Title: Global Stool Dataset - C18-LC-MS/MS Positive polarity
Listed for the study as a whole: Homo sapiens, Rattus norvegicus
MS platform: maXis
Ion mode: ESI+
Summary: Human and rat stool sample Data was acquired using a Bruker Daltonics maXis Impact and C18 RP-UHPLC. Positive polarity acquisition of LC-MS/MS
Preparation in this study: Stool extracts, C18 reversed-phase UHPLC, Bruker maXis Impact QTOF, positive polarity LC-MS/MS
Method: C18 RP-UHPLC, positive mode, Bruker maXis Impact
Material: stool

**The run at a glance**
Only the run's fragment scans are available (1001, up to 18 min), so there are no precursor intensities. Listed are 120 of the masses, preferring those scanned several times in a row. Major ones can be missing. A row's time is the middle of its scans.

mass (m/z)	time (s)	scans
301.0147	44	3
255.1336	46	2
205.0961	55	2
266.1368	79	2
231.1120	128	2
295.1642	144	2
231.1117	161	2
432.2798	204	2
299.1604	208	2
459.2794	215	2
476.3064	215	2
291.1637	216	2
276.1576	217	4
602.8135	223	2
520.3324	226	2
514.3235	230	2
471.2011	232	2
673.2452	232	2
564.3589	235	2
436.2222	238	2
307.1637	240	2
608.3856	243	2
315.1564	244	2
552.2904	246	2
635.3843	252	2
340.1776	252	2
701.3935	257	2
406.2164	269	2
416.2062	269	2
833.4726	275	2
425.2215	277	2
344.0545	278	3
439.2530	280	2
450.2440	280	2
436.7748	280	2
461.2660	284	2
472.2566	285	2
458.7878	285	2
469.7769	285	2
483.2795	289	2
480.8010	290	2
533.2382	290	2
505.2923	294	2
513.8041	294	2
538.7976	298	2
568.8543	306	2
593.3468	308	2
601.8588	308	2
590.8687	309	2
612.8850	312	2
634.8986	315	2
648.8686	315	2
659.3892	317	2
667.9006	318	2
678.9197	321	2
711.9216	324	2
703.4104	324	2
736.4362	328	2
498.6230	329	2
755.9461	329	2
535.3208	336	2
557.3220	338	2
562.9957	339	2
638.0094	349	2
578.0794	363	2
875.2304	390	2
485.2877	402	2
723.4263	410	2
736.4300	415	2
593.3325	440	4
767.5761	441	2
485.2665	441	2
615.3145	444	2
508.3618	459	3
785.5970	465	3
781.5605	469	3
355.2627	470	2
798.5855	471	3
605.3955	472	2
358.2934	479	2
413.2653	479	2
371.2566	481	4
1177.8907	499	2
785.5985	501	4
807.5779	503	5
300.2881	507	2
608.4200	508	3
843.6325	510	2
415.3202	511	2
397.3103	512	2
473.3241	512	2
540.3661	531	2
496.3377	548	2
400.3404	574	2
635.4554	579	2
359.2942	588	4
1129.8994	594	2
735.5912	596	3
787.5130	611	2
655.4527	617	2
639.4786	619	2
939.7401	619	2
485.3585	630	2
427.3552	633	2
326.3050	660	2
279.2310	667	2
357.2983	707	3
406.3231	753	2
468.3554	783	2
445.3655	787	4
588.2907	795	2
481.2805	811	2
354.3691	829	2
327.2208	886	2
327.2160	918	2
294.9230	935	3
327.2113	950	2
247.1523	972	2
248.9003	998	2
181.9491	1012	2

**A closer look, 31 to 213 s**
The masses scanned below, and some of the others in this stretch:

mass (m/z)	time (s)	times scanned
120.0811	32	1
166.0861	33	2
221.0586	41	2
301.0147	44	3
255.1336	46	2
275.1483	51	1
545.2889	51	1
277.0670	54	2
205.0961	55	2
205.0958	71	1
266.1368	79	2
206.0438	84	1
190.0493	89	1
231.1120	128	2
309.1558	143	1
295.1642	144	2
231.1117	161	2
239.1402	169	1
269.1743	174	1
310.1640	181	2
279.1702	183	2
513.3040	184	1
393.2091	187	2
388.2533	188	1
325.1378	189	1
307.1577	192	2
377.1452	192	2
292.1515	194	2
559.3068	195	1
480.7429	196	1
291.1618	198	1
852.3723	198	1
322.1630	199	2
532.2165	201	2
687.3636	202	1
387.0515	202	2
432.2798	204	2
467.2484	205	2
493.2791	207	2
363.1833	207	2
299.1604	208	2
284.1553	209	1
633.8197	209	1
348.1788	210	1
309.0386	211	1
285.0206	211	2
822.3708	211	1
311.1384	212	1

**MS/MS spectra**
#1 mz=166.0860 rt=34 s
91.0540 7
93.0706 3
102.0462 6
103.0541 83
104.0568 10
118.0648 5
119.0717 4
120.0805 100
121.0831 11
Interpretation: [M+H]+ of C9H11NO2; best candidate, uncertain: Phenylalanine, NC(Cc1ccccc1)C(=O)O. (p = 0.67).
Possible structures for C9H11NO2 [M+H]+ (probability): Phenylalanine, NC(Cc1ccccc1)C(=O)O (0.67); something else (0.33)
Peak assignments: 91.0540 C7H7+ loss of C2H5NO2; 103.0541 C8H7+ loss of CH5NO2; 118.0648 C8H8N+ loss of CH4O2; 120.0805 C8H10N+ loss of CH2O2

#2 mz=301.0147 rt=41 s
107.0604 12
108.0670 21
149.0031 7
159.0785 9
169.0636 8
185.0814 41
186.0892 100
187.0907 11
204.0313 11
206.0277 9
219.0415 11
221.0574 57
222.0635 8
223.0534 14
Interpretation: Neutral losses: SO3 to 221.0574. Tentative formulas, best first: C10H10ClN4O3S+ 0.16. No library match.

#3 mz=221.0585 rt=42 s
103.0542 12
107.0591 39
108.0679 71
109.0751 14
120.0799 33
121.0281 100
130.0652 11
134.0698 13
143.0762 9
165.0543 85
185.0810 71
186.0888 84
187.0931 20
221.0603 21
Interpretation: Ion formula probably C10H10ClN4+. (p = 0.59).
Possible structures for C10H9ClN4 [M+H]+ (probability): 4-N-(6-chloropyridazin-3-yl)benzene-1,4-diamine, Nc1ccc(Nc2ccc(Cl)nn2)cc1 (0.38); 4-N-(5-chloropyrimidin-2-yl)benzene-1,4-diamine, Nc1ccc(Nc2ncc(Cl)cn2)cc1 (0.04); something else (0.58)
Peak assignments: 103.0542 C8H7+ loss of C2H3ClN4; 107.0591 C6H7N2+ loss of C4H3ClN2; 109.0751 C6H9N2+ loss of C4HClN2; 120.0799 C8H10N+ loss of C2ClN3; 130.0652 C9H8N+ loss of CH2ClN3; 134.0698 C7H8N3+ loss of C3H2ClN; 185.0810 C10H9N4+ loss of HCl; 221.0603 C10H10ClN4+ (precursor)

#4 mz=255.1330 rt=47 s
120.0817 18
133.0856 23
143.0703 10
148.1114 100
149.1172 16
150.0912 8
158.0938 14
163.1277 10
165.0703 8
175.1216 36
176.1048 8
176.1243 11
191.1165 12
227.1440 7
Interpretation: C12H19N2O4+; most likely C12H18N2O4 as [M+H]+. No structure assigned. (p = 0.84).
Peak assignments: 120.0817 C8H10N+ loss of C4H9NO4; 133.0856 C6H13O3+ loss of C6H6N2O; 143.0703 C7H11O3+ loss of C5H8N2O; 148.1114 C10H14N+ loss of C2H5NO4; 150.0912 C9H12NO+ loss of C3H7NO3; 175.1216 C11H15N2+ loss of CH4O4; 176.1048 C11H14NO+ loss of CH5NO3; 191.1165 C11H15N2O+ loss of CH2O2 + H2O

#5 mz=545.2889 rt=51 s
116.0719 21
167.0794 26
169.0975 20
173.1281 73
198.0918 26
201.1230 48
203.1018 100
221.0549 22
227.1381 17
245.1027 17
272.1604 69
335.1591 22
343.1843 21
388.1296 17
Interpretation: Tentatively CC(NC(=O)C(NC(=O)C(N)C(C)O)C(C)C)C(=O)NC(C)C(=O)N1CCCC1C(=O)NC(CO)C(=O)O or a related isomer (C23H40N6O9, [M+H]+). (p = 0.50). Likely class: Polypeptides. This scan alone may not settle the call.
Possible structures for C23H40N6O9 [M+H]+ (probability): CC(NC(=O)C(NC(=O)C(N)C(C)O)C(C)C)C(=O)NC(C)C(=O)N1CCCC1C(=O)NC(CO)C(=O)O (0.33); something else (0.67)
Peak assignments: 169.0975 C8H13N2O2+; 173.1281 C8H17N2O2+; 198.0918 C13H12NO+; 201.1230 C9H17N2O3+; 227.1381 C11H19N2O3+; 272.1604 C12H22N3O4+; 335.1591 C17H23N2O5+; 343.1843 C16H27N2O6+

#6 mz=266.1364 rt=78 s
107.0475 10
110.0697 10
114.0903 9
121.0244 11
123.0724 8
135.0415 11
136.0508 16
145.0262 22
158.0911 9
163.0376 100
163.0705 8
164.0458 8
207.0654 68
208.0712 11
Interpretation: Tentatively Caffeoylcholine, C[N+](C)(C)CCOC(=O)C=Cc1ccc(O)c(O)c1 or a related isomer (C14H20NO4, [M]+). (p = 0.51).
Peak assignments: 107.0475 C7H7O+ loss of C7H13NO3; 114.0903 C6H12NO+ loss of C8H8O3; 163.0376 C9H7O3+ loss of C5H13NO; 207.0654 C11H11O4+ loss of C3H9N

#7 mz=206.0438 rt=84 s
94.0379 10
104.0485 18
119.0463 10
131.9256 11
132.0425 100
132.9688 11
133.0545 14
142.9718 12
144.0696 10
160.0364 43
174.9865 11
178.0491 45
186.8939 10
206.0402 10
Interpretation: The ion is C10H8NO4+. (p = 0.99).
Possible structures for C10H7NO4 [M+H]+ (probability): xanthurenic acid, O=C(O)c1cc(O)c2cccc(O)c2n1 (0.11); something else (0.89)
Peak assignments: 104.0485 C7H6N+ loss of C3H2O4; 132.0425 C8H6NO+ loss of C2H2O3; 178.0491 C9H8NO3+ loss of CO

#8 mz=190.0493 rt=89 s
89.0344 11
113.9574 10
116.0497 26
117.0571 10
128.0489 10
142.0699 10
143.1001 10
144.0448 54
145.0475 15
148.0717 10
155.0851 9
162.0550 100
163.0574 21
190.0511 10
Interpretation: C10H8NO3+; most likely C10H7NO3 as [M+H]+. No structure assigned. (p = 0.90).
Possible structures for C10H7NO3 [M+H]+ (probability): Kynurenic acid, O=C(O)c1cc(=O)c2ccccc2[nH]1 (0.07); 8-hydroxy-2-quinolinecarboxylic acid, O=C(O)c1ccc2cccc(O)c2n1 (0.07); something else (0.86)
Peak assignments: 116.0497 C8H6N+ loss of C2H2O3; 128.0489 C9H6N+ loss of CH2O3; 144.0448 C9H6NO+ loss of CH2O2; 162.0550 C9H8NO2+ loss of CO; 190.0511 C10H8NO3+ (precursor)

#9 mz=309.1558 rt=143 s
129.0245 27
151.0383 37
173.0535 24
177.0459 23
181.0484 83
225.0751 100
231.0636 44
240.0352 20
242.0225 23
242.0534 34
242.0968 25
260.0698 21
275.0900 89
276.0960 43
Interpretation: Fragments with one fitting formula: 173.0535 C6H9N2O4+. No confident formula. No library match.

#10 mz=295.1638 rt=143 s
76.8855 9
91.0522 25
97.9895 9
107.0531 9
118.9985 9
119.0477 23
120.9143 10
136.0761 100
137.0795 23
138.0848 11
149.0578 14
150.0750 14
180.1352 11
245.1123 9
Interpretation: C15H23N2O4+; most likely C15H22N2O4 as [M+H]+. No structure assigned. (p = 0.84). Likely class: Carboxylic acids and derivatives.
Peak assignments: 119.0477 C8H7O+ loss of C7H16N2O3; 136.0761 C8H10NO+ loss of C7H13NO3; 149.0578 C9H9O2+ loss of C6H14N2O2; 150.0750 C5H12NO4+ loss of C10H11N

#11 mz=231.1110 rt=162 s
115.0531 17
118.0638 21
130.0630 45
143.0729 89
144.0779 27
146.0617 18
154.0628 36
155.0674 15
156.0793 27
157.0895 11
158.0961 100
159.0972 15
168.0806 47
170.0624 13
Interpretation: [M+H]+ of C13H14N2O2, probably Tetrahydroharman-3-carboxylic acid, CC1NC(C(=O)O)Cc2c1[nH]c1ccccc21. (p = 0.80). Likely class: Harmala alkaloids. This scan alone may not settle the call.
Possible structures for C13H14N2O2 [M+H]+ (probability): Tetrahydroharman-3-carboxylic acid, CC1NC(C(=O)O)Cc2c1[nH]c1ccccc21 (0.80); something else (0.20)
Peak assignments: 115.0531 C9H7+ loss of C4H8N2O2; 118.0638 C8H8N+ loss of C5H7NO2; 156.0793 C11H10N+ loss of C2H5NO2; 158.0961 C11H12N+ loss of C2H3NO2; 168.0806 C12H10N+ loss of CH5NO2

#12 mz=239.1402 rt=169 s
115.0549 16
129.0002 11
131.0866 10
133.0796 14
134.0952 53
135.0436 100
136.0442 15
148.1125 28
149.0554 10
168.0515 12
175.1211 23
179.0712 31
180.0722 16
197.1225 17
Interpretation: Ion formula probably C12H19N2O3+. This scan alone may not settle the call. (p = 0.76).
Peak assignments: 115.0549 C9H7+; 134.0952 C9H12N+ loss of C3H7NO3; 135.0436 C8H7O2+ loss of C4H12N2O; 148.1125 C10H14N+ loss of C2H5NO3; 175.1211 C11H15N2+ loss of CH2O2 + H2O; 179.0712 C10H11O3+ loss of C2H8N2

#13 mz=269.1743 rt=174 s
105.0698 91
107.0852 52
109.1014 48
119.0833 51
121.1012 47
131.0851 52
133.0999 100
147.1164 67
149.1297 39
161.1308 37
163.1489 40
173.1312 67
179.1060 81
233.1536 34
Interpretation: Level 3: related to the [M+H]+ ion of Verrucarol, CC1=CC2OC3CC(O)C(C)(C2(CO)CC1)C31CO1, with +H2 (+2.0157 Da). So [M+H]+ of C15H24O4. The link is tentative.
Peak assignments: 105.0698 C8H9+ loss of C7H16O4; 107.0852 C8H11+ loss of C7H14O4; 109.1014 C8H13+ loss of C7H12O4; 121.1012 C9H13+ loss of C6H12O4; 131.0851 C10H11+; 133.0999 C10H13+ loss of C5H12O4; 147.1164 C11H15+ loss of C4H10O4; 161.1308 C12H17+ loss of C3H8O4; 163.1489 C12H19+ loss of C3H6O4; 173.1312 C13H17+; 233.1536 C15H21O2+ loss of 2 H2O

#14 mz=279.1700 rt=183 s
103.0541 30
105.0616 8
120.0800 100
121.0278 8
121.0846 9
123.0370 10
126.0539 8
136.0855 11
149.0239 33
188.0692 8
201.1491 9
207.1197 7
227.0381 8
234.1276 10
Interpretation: C15H23N2O3+; most likely C15H22N2O3 as [M+H]+. No structure assigned. (p = 0.78). Likely class: Carboxylic acids and derivatives.
Peak assignments: 103.0541 C8H7+ loss of C7H16N2O3; 120.0800 C8H10N+ loss of C7H13NO3; 121.0278 C7H5O2+ loss of C8H18N2O; 126.0539 C6H8NO2+ loss of C9H15NO; 149.0239 C8H5O3+ loss of C7H18N2; 201.1491 C11H21O3+ loss of C4H2N2

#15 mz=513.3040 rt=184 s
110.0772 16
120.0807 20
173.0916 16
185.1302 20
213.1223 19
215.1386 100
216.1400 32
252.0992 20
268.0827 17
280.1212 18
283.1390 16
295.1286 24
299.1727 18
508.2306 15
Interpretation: Fragments with one fitting formula: 120.0807 C8H10N+. Often a marker: 120.0807 (phenylalanine immonium); isomers are possible. No confident formula. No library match.

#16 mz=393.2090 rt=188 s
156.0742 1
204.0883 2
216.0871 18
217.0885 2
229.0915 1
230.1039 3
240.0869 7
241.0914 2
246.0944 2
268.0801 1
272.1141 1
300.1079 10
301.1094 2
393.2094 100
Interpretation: C19H29N4O5+; most likely C19H28N4O5 as [M+H]+. No structure assigned. (p = 0.81). Likely class: Polypeptides. This scan alone may not settle the call.
Peak assignments: 216.0871 C9H14NO5+ loss of C10H15N3; 229.0915 C8H13N4O4+ loss of C11H16O; 240.0869 C11H14NO5+ loss of C8H15N3; 393.2094 C19H29N4O5+ (precursor)

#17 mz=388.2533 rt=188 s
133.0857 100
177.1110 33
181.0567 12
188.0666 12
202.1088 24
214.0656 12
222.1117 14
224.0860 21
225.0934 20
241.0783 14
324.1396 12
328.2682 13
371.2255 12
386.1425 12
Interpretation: [M+NH4]+ of C16H34O9, probably Octaethylene glycol, OCCOCCOCCOCCOCCOCCOCCOCCO.

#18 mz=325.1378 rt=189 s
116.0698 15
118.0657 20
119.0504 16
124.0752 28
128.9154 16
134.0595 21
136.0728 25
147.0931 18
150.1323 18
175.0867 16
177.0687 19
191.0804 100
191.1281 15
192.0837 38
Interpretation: Ion formula probably C15H21N2O6+. The call may need more than this one scan. (p = 0.51).
Possible structures for C15H20N2O6 [M+H]+ (probability): Quinoxalinedione + 2Methyl +, Cc1cc2[nH]c(=O)c(=O)n(CC(O)C(O)C(O)CO)c2cc1C (0.33); something else (0.67)
Peak assignments: 116.0698 C5H10NO2+; 118.0657 C8H8N+; 124.0752 C7H10NO+; 134.0595 C8H8NO+ loss of C7H13NO5; 175.0867 C10H11N2O+ loss of C5H10O5; 177.0687 C14H9+; 191.0804 C10H11N2O2+ loss of C5H10O4

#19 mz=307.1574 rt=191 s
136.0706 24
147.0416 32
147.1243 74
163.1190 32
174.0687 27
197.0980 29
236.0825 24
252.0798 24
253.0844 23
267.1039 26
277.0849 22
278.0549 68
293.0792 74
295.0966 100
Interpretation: Fragments with one fitting formula: 147.1243 C5H15N4O+. No confident formula. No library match.

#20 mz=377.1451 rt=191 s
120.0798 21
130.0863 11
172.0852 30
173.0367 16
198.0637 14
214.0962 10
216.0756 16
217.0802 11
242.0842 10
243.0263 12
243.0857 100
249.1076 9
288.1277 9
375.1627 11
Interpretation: [M+H]+ of C17H20N4O6, probably Riboflavin, Cc1cc2nc3c(=O)[nH]c(=O)nc-3n(CC(O)C(O)C(O)CO)c2cc1C. (p = 0.82).
Possible structures for C17H20N4O6 [M+H]+ (probability): Riboflavin, Cc1cc2nc3c(=O)[nH]c(=O)nc-3n(CC(O)C(O)C(O)CO)c2cc1C (0.82); Cc1ccc2c(nc3c(=O)[nH]c(=O)nc-3n2CC(O)C(O)C(O)CO)c1C (0.07); something else (0.11)
Peak assignments: 120.0798 C8H10N+; 130.0863 C6H12NO2+; 172.0852 C10H10N3+; 198.0637 C11H8N3O+ loss of C6H13NO5; 214.0962 C12H12N3O+ loss of C5H9NO5; 216.0756 C11H10N3O2+ loss of C6H11NO4; 217.0802 C8H13N2O5+ loss of C9H8N2O; 249.1076 C9H17N2O6+ loss of C8H4N2

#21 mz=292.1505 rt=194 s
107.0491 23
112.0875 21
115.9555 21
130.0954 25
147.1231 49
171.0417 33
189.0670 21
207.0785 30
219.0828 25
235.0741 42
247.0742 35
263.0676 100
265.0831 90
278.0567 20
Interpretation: Neutral losses: C6H12O6 to 112.0875. Fragments with one fitting formula: 147.1231 C5H15N4O+. No confident formula. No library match.

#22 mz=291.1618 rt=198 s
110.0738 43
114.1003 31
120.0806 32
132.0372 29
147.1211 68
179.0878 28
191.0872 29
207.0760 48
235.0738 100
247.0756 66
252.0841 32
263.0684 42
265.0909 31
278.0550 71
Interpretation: Fragments with one fitting formula: 120.0806 C8H10N+. Often a marker: 120.0806 (phenylalanine immonium); isomers are possible. No confident formula. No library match.

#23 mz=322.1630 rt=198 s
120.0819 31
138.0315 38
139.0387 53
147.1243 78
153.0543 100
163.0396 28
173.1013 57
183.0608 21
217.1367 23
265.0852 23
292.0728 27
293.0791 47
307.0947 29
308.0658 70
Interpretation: Fragments with one fitting formula: 173.1013 C6H13N4O2+, 147.1243 C5H15N4O+. No confident formula. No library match.

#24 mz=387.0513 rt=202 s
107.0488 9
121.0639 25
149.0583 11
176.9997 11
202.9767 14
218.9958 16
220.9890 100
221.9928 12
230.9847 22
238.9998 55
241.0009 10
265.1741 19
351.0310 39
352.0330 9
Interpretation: Neutral losses: 2 H2O to 351.0310. Tentative formulas, best first: C11H19N2O9S2+ 0.31. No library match.

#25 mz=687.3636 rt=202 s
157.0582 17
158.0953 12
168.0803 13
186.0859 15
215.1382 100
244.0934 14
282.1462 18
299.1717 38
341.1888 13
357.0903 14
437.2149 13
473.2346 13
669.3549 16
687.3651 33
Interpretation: Neutral losses: H2O to 669.3549. No confident formula. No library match.

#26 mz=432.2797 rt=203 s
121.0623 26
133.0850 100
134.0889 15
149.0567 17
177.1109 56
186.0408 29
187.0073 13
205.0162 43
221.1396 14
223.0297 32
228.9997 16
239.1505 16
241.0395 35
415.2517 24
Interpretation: The ion is C18H42NO10+. This scan alone may not settle the call.

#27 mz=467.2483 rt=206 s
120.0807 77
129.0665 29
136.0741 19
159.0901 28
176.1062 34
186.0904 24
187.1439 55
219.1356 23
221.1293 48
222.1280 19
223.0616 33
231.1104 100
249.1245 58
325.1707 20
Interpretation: C22H35N4O7+; most likely C22H34N4O7 as [M+H]+. No structure assigned. This scan alone may not settle the call. (p = 0.85).
Peak assignments: 120.0807 C8H10N+; 129.0665 C5H9N2O2+; 159.0901 C10H11N2+; 176.1062 C11H14NO+; 186.0904 C12H12NO+; 187.1439 C9H19N2O2+; 221.1293 C12H17N2O2+; 222.1280 C16H16N+; 223.0616 C12H7N4O+; 231.1104 C13H15N2O2+; 325.1707 C11H25N4O7+ loss of C11H10

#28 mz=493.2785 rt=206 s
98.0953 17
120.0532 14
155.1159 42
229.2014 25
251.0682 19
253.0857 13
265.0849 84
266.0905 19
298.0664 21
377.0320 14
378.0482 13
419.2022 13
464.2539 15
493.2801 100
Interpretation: Tentatively O=C1C2c3cc(ccc3OC2c2ccc(O)cc2)C2CC(O)=NCCCN1CCCCNCCCN2 or a related isomer (C28H36N4O4, [M+H]+). This scan alone may not settle the call. (p = 0.51).
Possible structures for C28H36N4O4 [M+H]+ (probability): O=C1C2c3cc(ccc3OC2c2ccc(O)cc2)C2CC(O)=NCCCN1CCCCNCCCN2 (0.31); O=C1CC2NCCCNCCCCN(CCCN1)C(=O)C=Cc1ccc(O)c(c1)Oc1ccc2cc1 (0.11); O=C1CC2NCCCNCCCCN(CCCN1)C(=O)C1c3c(cccc32)OC1c1ccc(O)cc1 (0.10); O=C1CC2NCCCCNCCCN(CCCN1)C(=O)C1c3cc2ccc3OC1c1ccc(O)cc1 (0.05); something else (0.43)
Peak assignments: 98.0953 C6H12N+; 155.1159 C8H15N2O+; 229.2014 C11H25N4O+; 251.0682 C16H11O3+; 253.0857 C16H13O3+; 265.0849 C17H13O3+; 419.2022 C24H27N4O3+ loss of C4H10O; 464.2539 C27H34N3O4+ loss of CH3N; 493.2801 C28H37N4O4+ (precursor)

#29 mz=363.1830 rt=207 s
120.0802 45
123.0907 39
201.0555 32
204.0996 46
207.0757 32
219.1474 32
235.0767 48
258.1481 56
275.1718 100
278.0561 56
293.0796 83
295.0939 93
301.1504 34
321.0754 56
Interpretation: Fragments with one fitting formula: 120.0802 C8H10N+. Often a marker: 120.0802 (phenylalanine immonium); isomers are possible. No confident formula. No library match.

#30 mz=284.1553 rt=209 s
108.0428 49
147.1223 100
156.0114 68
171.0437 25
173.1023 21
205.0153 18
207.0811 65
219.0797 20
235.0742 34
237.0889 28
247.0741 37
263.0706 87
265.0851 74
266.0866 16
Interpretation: Fragments with one fitting formula: 147.1223 C5H15N4O+. No confident formula. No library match.

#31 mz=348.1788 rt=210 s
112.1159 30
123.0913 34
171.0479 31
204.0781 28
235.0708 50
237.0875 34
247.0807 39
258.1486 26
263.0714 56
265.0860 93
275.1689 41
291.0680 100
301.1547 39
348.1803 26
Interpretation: Fragments with one fitting formula: 123.0913 C7H11N2+. No confident formula. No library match.

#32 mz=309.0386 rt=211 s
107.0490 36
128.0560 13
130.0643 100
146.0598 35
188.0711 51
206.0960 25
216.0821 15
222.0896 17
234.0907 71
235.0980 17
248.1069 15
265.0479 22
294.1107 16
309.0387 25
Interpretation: Neutral losses: CO2 to 265.0479. No confident formula. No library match.

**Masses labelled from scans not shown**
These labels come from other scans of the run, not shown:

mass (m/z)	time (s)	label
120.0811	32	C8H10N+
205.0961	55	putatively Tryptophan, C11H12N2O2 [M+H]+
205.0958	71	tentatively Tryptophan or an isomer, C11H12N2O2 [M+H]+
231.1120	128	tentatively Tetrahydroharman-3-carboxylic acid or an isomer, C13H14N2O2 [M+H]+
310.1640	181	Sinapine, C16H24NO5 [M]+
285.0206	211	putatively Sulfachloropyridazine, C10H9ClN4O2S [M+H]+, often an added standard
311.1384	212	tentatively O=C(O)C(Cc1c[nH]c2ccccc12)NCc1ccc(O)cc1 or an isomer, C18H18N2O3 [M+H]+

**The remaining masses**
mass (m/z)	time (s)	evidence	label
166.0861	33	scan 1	tentatively Phenylalanine, C9H11NO2 [M+H]+
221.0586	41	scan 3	tentatively C10H10ClN4+
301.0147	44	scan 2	unlabelled
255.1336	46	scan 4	probably C12H18N2O4 [M+H]+
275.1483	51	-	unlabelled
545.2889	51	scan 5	tentatively CC(NC(=O)C(NC(=O)C(N)C(C)O)C(C)C)C(=O)NC(C)C(=O)N1CCCC1C(=O)NC(CO)C(=O)O or an isomer, C23H40N6O9 [M+H]+
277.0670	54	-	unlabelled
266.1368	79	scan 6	tentatively Caffeoylcholine or an isomer, C14H20NO4 [M]+
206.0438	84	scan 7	C10H8NO4+
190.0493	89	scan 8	probably C10H7NO3 [M+H]+
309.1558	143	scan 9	unlabelled
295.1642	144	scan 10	probably C15H22N2O4 [M+H]+
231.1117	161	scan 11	likely Tetrahydroharman-3-carboxylic acid, C13H14N2O2 [M+H]+
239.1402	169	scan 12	tentatively C12H19N2O3+
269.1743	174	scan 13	probably C15H24O4 [M+H]+
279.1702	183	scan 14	probably C15H22N2O3 [M+H]+
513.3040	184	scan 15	unlabelled
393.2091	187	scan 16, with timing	probably C19H28N4O5 [M+H]+, though it may just be [M+Na]+ of the molecule that gives 388.2533 (likely Octaethylene glycol), usually a lab contaminant
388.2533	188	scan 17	likely Octaethylene glycol, C16H34O9 [M+NH4]+, usually a lab contaminant
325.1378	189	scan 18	tentatively C15H21N2O6+
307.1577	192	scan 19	unlabelled
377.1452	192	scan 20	likely Riboflavin, C17H20N4O6 [M+H]+
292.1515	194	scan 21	unlabelled
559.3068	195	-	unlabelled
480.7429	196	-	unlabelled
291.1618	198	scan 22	unlabelled
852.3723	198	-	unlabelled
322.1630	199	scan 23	unlabelled
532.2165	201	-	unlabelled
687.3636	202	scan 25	unlabelled
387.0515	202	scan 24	unlabelled
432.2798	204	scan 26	probably C18H42NO10+, in a PEG-type series, so probably a contaminant
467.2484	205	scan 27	probably C22H34N4O7 [M+H]+
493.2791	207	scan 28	tentatively O=C1C2c3cc(ccc3OC2c2ccc(O)cc2)C2CC(O)=NCCCN1CCCCNCCCN2 or an isomer, C28H36N4O4 [M+H]+
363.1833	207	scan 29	unlabelled
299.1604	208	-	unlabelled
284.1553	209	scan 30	unlabelled
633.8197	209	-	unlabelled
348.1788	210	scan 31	unlabelled
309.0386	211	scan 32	unlabelled
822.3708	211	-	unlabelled